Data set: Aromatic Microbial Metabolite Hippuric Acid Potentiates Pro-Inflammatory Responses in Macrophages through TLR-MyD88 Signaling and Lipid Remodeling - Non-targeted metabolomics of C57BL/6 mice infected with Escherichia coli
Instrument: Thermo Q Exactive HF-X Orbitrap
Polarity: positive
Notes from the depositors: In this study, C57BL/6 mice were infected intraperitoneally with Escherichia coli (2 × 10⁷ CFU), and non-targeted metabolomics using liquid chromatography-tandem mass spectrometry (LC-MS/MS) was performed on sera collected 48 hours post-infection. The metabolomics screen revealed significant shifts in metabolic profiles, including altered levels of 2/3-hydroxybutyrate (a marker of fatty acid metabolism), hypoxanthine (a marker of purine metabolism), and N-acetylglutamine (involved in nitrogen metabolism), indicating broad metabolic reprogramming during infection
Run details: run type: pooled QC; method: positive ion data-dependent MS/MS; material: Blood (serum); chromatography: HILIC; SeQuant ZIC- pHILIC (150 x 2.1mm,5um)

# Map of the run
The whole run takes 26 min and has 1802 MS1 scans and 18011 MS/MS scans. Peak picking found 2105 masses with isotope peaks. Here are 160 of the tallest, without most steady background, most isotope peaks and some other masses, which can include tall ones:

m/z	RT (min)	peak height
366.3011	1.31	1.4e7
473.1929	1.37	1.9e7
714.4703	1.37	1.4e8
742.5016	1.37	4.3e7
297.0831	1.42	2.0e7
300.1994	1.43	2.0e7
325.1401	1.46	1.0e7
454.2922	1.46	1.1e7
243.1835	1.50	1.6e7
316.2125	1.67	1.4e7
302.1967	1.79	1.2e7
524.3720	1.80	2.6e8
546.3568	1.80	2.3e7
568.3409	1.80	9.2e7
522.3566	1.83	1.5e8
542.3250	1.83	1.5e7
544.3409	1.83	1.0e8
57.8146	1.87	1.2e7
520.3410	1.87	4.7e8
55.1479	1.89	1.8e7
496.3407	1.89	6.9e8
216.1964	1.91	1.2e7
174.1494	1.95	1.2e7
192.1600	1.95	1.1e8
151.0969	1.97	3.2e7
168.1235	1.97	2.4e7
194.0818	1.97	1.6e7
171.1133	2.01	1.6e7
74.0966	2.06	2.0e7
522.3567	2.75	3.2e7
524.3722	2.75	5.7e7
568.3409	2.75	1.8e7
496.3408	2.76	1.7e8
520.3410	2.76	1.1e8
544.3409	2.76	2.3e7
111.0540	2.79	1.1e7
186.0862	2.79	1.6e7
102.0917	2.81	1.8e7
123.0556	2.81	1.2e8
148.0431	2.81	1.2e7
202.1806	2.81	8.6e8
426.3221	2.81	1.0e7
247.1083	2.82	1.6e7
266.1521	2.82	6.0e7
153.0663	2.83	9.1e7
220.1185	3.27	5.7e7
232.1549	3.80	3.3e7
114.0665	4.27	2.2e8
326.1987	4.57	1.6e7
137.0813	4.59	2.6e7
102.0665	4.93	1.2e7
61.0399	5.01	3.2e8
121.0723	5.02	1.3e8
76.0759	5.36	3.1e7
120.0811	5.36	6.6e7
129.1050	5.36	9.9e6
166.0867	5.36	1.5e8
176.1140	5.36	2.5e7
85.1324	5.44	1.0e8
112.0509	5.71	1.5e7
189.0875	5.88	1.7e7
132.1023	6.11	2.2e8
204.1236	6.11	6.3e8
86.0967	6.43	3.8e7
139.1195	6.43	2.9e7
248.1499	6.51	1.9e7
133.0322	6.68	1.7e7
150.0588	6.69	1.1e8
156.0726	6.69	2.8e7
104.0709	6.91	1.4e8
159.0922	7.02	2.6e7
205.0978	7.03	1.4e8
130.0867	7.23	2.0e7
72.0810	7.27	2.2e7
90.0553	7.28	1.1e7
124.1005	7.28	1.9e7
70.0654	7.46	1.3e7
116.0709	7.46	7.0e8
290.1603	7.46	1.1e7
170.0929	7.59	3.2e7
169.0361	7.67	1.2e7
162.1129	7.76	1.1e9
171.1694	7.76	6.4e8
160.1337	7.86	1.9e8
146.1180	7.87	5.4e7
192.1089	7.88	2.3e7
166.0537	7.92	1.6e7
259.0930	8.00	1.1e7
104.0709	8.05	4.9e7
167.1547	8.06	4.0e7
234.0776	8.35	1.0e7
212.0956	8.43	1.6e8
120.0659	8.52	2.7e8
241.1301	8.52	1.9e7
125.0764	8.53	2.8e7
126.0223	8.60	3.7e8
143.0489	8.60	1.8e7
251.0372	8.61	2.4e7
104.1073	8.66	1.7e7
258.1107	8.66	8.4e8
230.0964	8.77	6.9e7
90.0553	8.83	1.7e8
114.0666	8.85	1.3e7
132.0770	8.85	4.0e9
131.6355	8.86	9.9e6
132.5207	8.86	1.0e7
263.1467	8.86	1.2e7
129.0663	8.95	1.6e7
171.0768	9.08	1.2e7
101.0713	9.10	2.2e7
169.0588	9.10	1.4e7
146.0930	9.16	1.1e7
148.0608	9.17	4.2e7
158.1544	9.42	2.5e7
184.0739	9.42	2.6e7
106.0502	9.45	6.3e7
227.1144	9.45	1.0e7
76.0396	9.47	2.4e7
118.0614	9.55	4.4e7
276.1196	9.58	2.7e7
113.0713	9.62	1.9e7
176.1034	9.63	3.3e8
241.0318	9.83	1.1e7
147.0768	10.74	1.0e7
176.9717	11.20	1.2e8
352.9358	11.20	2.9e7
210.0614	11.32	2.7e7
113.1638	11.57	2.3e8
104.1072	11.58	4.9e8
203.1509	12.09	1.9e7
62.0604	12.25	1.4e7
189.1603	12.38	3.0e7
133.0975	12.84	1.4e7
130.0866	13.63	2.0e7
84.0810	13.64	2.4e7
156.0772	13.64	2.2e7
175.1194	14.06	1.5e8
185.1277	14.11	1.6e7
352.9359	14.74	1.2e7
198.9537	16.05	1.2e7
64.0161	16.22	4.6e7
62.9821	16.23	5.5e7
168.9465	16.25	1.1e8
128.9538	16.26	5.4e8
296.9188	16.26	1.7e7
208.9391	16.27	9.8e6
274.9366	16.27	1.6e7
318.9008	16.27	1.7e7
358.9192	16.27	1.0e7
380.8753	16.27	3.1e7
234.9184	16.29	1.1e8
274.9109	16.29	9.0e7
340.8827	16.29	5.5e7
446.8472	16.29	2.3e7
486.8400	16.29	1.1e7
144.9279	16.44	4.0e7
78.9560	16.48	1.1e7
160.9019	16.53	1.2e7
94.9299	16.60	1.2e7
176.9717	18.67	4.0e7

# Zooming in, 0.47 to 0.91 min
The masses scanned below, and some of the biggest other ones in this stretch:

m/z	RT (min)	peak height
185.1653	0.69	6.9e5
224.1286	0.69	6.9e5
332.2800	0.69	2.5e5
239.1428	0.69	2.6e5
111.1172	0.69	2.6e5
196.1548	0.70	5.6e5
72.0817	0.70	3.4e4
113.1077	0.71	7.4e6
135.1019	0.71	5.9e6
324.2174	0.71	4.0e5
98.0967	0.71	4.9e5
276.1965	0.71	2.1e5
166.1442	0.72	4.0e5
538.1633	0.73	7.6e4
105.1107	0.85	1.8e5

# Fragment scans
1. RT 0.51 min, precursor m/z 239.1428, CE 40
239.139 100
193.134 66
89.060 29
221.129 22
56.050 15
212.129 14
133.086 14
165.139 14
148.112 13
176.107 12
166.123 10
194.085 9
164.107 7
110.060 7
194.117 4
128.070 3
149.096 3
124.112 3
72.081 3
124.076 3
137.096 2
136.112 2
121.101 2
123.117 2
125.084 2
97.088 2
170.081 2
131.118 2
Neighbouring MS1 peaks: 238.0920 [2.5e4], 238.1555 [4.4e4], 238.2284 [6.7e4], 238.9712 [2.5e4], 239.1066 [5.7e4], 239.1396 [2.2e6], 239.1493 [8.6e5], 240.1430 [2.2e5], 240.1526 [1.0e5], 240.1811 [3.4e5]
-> By mass alone: 133.086 C6H13O3+, 89.060 C4H9O2+. Possible markers: 133.086 (polyethylene glycol unit), 89.060 (polyethylene glycol unit). No confident formula. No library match. The spectrum may be mixed.

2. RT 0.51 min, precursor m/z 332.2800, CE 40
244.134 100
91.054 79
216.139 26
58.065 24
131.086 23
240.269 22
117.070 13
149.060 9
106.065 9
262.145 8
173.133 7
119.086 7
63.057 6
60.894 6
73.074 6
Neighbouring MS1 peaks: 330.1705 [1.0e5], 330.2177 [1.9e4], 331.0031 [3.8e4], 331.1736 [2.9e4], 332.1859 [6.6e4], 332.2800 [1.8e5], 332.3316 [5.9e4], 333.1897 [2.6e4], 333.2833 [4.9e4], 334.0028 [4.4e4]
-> By mass alone: 131.086 C10H11+, 119.086 C9H11+, 117.070 C9H9+, 106.065 C7H8N+, 91.054 C7H7+, 58.065 C3H8N+. Possible markers: 91.054 (benzyl or tropylium). No confident formula. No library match.

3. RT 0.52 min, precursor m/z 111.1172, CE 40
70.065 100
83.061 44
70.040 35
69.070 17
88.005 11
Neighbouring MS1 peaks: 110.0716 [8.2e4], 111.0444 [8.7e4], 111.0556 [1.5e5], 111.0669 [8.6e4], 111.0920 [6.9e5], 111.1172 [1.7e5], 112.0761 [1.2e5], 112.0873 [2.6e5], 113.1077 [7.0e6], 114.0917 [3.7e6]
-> By mass alone: 69.070 C5H9+. No confident formula. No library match. The spectrum may be mixed.

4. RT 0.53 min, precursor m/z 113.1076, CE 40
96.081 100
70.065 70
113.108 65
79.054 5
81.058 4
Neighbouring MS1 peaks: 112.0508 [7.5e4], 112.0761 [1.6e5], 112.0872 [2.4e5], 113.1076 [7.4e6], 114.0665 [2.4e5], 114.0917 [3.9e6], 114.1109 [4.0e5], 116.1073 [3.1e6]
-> C6H13N2+; most likely C6H12N2 as [M+H]+. No structure assigned. Estimated probability 0.88.
Peak formulas, by exact mass: 70.065 = C4H8N+ loss of C2H5N; 96.081 = C6H10N+ loss of NH3; 113.108 = C6H13N2+ (precursor)

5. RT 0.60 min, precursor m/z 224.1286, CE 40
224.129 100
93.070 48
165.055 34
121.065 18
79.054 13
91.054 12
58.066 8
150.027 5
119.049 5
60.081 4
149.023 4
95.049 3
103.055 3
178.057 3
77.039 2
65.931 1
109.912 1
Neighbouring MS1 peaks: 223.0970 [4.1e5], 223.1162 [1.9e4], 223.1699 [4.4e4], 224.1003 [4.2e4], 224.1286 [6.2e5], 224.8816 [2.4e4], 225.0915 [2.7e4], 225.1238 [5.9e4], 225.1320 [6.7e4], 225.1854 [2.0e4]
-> The ion is C12H18NO3+. Estimated probability 1.00.
Possible structures for C12H18NO3 [M]+ (probability): 10% tyrosine betaine, C[N+](C)(C)C(Cc1ccc(O)cc1)C(=O)O; 5% C[N+](C)(C)CC(OC(=O)O)c1ccccc1 (in silico); 85% not listed
Peak formulas, by exact mass: 58.066 = C3H8N+; 60.081 = C3H10N+; 79.054 = C6H7+; 91.054 = C7H7+; 93.070 = C7H9+; 95.049 = C6H7O+; 103.055 = C8H7+; 119.049 = C8H7O+; 121.065 = C8H9O+; 165.055 = C9H9O3+ loss of C3H9N; 224.129 = C12H18NO3+ (precursor)

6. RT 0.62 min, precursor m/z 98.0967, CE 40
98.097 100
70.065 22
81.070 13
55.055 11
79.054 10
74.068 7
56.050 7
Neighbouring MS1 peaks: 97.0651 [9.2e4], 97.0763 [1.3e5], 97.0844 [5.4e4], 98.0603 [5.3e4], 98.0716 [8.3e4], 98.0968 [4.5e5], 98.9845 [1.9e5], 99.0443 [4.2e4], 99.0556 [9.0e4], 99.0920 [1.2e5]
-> The ion is C6H12N+. Estimated probability 0.99.
Peak formulas, by exact mass: 55.055 = C4H7+ loss of C2H5N; 56.050 = C3H6N+ loss of C3H6; 70.065 = C4H8N+ loss of C2H4; 81.070 = C6H9+ loss of NH3; 98.097 = C6H12N+ (precursor)

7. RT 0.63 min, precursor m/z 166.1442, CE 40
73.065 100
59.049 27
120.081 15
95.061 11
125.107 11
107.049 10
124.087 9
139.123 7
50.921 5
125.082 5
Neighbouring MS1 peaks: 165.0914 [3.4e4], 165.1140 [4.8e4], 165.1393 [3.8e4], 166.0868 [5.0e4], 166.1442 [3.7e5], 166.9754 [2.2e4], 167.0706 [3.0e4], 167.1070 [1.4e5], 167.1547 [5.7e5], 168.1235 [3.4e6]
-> C7H20NO3+; most likely C7H16O3 as [M+NH4]+. No structure assigned. Estimated probability 0.91.
Possible structures for C7H16O3 [M+NH4]+ (probability): 9% 1-(1-methoxypropan-2-yloxy)propan-2-ol, COCC(C)OCC(C)O; 4% 1-(2-methoxypropoxy)propan-2-ol, COC(C)COCC(C)O; 4% 2-(1-methoxypropan-2-yloxy)propan-1-ol, COCC(C)OC(C)CO; 3% 1-ethoxy-2-(2-methoxyethoxy)ethane, CCOCCOCCOC; 80% not listed
Peak formulas, by exact mass: 59.049 = C3H7O+; 73.065 = C4H9O+

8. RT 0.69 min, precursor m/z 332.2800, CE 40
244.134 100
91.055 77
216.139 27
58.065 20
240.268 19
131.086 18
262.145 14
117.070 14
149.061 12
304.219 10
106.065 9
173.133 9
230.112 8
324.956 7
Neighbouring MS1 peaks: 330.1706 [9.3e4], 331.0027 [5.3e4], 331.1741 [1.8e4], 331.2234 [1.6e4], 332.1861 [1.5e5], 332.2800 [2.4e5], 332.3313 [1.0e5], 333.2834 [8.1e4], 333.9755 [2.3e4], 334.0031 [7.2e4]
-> By mass alone: 131.086 C10H11+, 117.070 C9H9+, 106.065 C7H8N+, 91.055 C7H7+, 58.065 C3H8N+. Possible markers: 91.055 (benzyl or tropylium). No confident formula. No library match. The spectrum may be mixed.

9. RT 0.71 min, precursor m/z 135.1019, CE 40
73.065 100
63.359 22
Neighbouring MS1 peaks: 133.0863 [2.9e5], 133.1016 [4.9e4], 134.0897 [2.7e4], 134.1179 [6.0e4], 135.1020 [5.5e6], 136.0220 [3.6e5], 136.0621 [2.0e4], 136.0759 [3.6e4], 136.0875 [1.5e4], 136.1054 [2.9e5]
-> C6H15O3+; most likely C6H14O3 as [M+H]+. No structure assigned. A better scan would help confirm this. Estimated probability 0.74.
Possible structures for C6H14O3 [M+H]+ (probability): 37% 2-(2-Ethoxyethoxy)ethanol, CCOCCOCCO; 63% not listed
Peak formulas, by exact mass: 73.065 = C4H9O+ loss of C2H6O2

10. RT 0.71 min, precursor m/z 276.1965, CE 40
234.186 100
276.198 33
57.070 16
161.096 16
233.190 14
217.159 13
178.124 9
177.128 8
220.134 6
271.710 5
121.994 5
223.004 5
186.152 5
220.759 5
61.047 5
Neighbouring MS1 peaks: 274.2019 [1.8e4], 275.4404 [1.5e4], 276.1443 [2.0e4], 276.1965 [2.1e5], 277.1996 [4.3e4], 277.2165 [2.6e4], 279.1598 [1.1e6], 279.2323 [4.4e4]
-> The ion is C17H26NO2+. Estimated probability 0.93.
Possible structures for C17H25NO2 [M+H]+ (probability): 10% CC(C)(C)c1cc(C2CC(=O)N2)cc(C(C)(C)C)c1O (in silico); 3% 3-(3,5-ditert-butyl-2-hydroxyphenyl)prop-2-enamide, CC(C)(C)c1cc(C=CC(N)=O)c(O)c(C(C)(C)C)c1; 87% not listed
Peak formulas, by exact mass: 57.070 = C4H9+; 161.096 = C11H13O+; 177.128 = C12H17O+ loss of C5H9NO; 178.124 = C11H16NO+ loss of C6H10O; 217.159 = C15H21O+ loss of C2H5NO; 220.134 = C13H18NO2+ loss of C4H8; 233.190 = C16H25O+ loss of HNCO; 234.186 = C15H24NO+ loss of C2H2O; 276.198 = C17H26NO2+ (precursor)

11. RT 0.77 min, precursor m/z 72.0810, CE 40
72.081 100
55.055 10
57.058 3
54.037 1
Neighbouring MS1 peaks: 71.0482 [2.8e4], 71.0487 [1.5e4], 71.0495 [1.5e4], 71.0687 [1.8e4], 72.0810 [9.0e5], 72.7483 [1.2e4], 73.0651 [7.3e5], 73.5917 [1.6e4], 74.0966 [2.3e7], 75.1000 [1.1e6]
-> The ion is C4H10N+. Estimated probability 1.00.
Peak formulas, by exact mass: 55.055 = C4H7+ loss of NH3; 72.081 = C4H10N+ (precursor)

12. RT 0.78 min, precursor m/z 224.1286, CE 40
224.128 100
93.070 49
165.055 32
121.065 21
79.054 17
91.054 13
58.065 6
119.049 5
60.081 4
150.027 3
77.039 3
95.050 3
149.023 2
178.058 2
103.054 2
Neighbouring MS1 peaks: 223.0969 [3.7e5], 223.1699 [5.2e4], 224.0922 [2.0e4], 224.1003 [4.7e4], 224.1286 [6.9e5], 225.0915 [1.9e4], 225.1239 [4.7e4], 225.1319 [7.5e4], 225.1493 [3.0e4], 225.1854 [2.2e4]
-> The ion is C12H18NO3+. Estimated probability 1.00.
Possible structures for C12H18NO3 [M]+ (probability): 10% tyrosine betaine, C[N+](C)(C)C(Cc1ccc(O)cc1)C(=O)O; 5% C[N+](C)(C)CC(OC(=O)O)c1ccccc1 (in silico); 85% not listed
Peak formulas, by exact mass: 58.065 = C3H8N+; 60.081 = C3H10N+; 77.039 = C6H5+; 79.054 = C6H7+; 91.054 = C7H7+; 93.070 = C7H9+; 95.050 = C6H7O+; 119.049 = C8H7O+; 121.065 = C8H9O+; 165.055 = C9H9O3+ loss of C3H9N; 224.128 = C12H18NO3+ (precursor)

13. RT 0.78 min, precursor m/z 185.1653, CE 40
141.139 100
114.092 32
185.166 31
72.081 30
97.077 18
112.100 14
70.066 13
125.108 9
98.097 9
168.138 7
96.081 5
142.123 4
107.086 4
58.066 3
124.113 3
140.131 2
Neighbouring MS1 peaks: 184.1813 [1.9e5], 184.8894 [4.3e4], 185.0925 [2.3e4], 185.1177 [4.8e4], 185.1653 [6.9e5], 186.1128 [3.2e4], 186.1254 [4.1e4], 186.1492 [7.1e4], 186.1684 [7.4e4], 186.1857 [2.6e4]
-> The ion is C10H21N2O+. Estimated probability 0.95.
Peak formulas, by exact mass: 70.066 = C4H8N+; 72.081 = C4H10N+; 96.081 = C6H10N+ loss of C4H11NO; 97.077 = C5H9N2+ loss of C5H12O; 98.097 = C6H12N+ loss of C4H9NO; 114.092 = C6H12NO+ loss of C4H9N; 125.108 = C7H13N2+ loss of C3H8O; 141.139 = C8H17N2+ loss of C2H4O; 142.123 = C8H16NO+ loss of C2H5N; 168.138 = C10H18NO+ loss of NH3; 185.166 = C10H21N2O+ (precursor)

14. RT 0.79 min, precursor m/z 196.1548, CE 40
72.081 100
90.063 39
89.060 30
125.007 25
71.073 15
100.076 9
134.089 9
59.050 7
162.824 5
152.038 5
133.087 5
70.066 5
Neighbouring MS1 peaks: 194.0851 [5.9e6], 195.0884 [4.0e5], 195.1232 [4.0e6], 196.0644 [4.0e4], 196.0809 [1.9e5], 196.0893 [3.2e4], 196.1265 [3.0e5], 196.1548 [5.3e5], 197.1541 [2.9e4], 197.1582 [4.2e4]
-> Tentative composition C8H22NO4+. The call may need more than this one scan. Estimated probability 0.78. The spectrum may be mixed.
Peak formulas, by exact mass: 59.050 = C3H7O+; 89.060 = C4H9O2+; 133.087 = C6H13O3+

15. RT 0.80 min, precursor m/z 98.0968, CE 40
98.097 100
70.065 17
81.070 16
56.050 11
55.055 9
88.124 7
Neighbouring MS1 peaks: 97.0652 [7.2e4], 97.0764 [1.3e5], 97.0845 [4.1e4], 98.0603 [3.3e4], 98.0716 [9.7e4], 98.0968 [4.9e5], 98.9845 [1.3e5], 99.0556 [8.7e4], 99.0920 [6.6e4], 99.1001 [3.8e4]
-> The ion is C6H12N+. Estimated probability 1.00.
Peak formulas, by exact mass: 55.055 = C4H7+ loss of C2H5N; 56.050 = C3H6N+ loss of C3H6; 70.065 = C4H8N+ loss of C2H4; 81.070 = C6H9+ loss of NH3; 98.097 = C6H12N+ (precursor)

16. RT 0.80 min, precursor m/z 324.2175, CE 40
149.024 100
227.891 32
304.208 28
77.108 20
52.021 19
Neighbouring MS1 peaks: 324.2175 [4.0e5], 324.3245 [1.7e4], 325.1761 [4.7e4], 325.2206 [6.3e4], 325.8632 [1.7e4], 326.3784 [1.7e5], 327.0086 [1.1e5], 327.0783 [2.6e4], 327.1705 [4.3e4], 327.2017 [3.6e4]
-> Tentative composition C18H30NO4+. Estimated probability 0.71.
Peak formulas, by exact mass: 149.024 = C8H5O3+

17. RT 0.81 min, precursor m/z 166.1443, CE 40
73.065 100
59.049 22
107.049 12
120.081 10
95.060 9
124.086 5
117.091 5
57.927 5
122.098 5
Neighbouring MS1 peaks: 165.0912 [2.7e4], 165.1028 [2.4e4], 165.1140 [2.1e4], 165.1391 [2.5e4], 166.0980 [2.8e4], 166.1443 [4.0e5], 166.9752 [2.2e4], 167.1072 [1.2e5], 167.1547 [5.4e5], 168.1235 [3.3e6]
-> C7H20NO3+; most likely C7H16O3 as [M+NH4]+. No structure assigned. Estimated probability 0.91.
Possible structures for C7H16O3 [M+NH4]+ (probability): 9% 1-(1-methoxypropan-2-yloxy)propan-2-ol, COCC(C)OCC(C)O; 4% 1-(2-methoxypropoxy)propan-2-ol, COC(C)COCC(C)O; 4% 2-(1-methoxypropan-2-yloxy)propan-1-ol, COCC(C)OC(C)CO; 3% 1-ethoxy-2-(2-methoxyethoxy)ethane, CCOCCOCCOC; 80% not listed
Peak formulas, by exact mass: 59.049 = C3H7O+; 73.065 = C4H9O+; 117.091 = C6H13O2+

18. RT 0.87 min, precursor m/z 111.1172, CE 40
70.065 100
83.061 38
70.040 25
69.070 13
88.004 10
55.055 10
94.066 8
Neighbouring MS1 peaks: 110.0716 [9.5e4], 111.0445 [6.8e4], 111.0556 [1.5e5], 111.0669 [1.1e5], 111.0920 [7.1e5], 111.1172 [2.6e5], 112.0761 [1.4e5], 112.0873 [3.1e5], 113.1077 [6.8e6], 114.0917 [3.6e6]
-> By mass alone: 69.070 C5H9+, 55.055 C4H7+. No confident formula. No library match. The spectrum may be mixed.

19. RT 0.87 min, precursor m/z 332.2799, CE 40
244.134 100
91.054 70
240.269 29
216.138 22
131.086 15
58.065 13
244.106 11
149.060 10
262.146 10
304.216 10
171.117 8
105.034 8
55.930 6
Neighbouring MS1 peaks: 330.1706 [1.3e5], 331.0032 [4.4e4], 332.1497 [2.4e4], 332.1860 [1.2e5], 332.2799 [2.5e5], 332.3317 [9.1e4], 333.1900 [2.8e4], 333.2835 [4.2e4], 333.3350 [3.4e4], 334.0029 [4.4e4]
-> By mass alone: 131.086 C10H11+, 91.054 C7H7+, 58.065 C3H8N+. Possible markers: 91.054 (benzyl or tropylium). No confident formula. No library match.

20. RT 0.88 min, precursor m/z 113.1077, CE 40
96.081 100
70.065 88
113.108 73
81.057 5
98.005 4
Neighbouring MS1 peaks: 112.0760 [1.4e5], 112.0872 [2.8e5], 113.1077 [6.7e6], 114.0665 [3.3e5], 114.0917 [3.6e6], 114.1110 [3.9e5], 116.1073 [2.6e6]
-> C6H13N2+; most likely C6H12N2 as [M+H]+. No structure assigned. Estimated probability 0.92.
Peak formulas, by exact mass: 70.065 = C4H8N+ loss of C2H5N; 96.081 = C6H10N+ loss of NH3; 113.108 = C6H13N2+ (precursor)

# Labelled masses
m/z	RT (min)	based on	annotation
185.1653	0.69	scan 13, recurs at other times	C10H21N2O+ (perhaps background, or a peak's tail)
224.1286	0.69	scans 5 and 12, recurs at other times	C12H18NO3+ (perhaps background, or a peak's tail)
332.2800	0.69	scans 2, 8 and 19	unlabelled
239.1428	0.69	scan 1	unlabelled
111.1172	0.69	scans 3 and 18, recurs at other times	unlabelled (perhaps background, or a peak's tail)
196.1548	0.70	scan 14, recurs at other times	tentatively C8H22NO4+ (the spectrum may be mixed) (perhaps background, or a peak's tail)
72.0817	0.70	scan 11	C4H10N+
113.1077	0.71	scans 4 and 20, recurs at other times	probably C6H12N2 [M+H]+ (perhaps background, or a peak's tail)
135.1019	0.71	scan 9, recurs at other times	probably C6H14O3 [M+H]+ (perhaps background, or a peak's tail)
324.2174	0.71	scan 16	tentatively C18H30NO4+
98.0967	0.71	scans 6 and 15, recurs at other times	C6H12N+ (perhaps background, or a peak's tail)
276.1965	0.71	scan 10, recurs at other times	C17H26NO2+ (perhaps background, or a peak's tail)
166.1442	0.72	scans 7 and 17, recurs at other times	probably C7H16O3 [M+NH4]+ (perhaps background, or a peak's tail)
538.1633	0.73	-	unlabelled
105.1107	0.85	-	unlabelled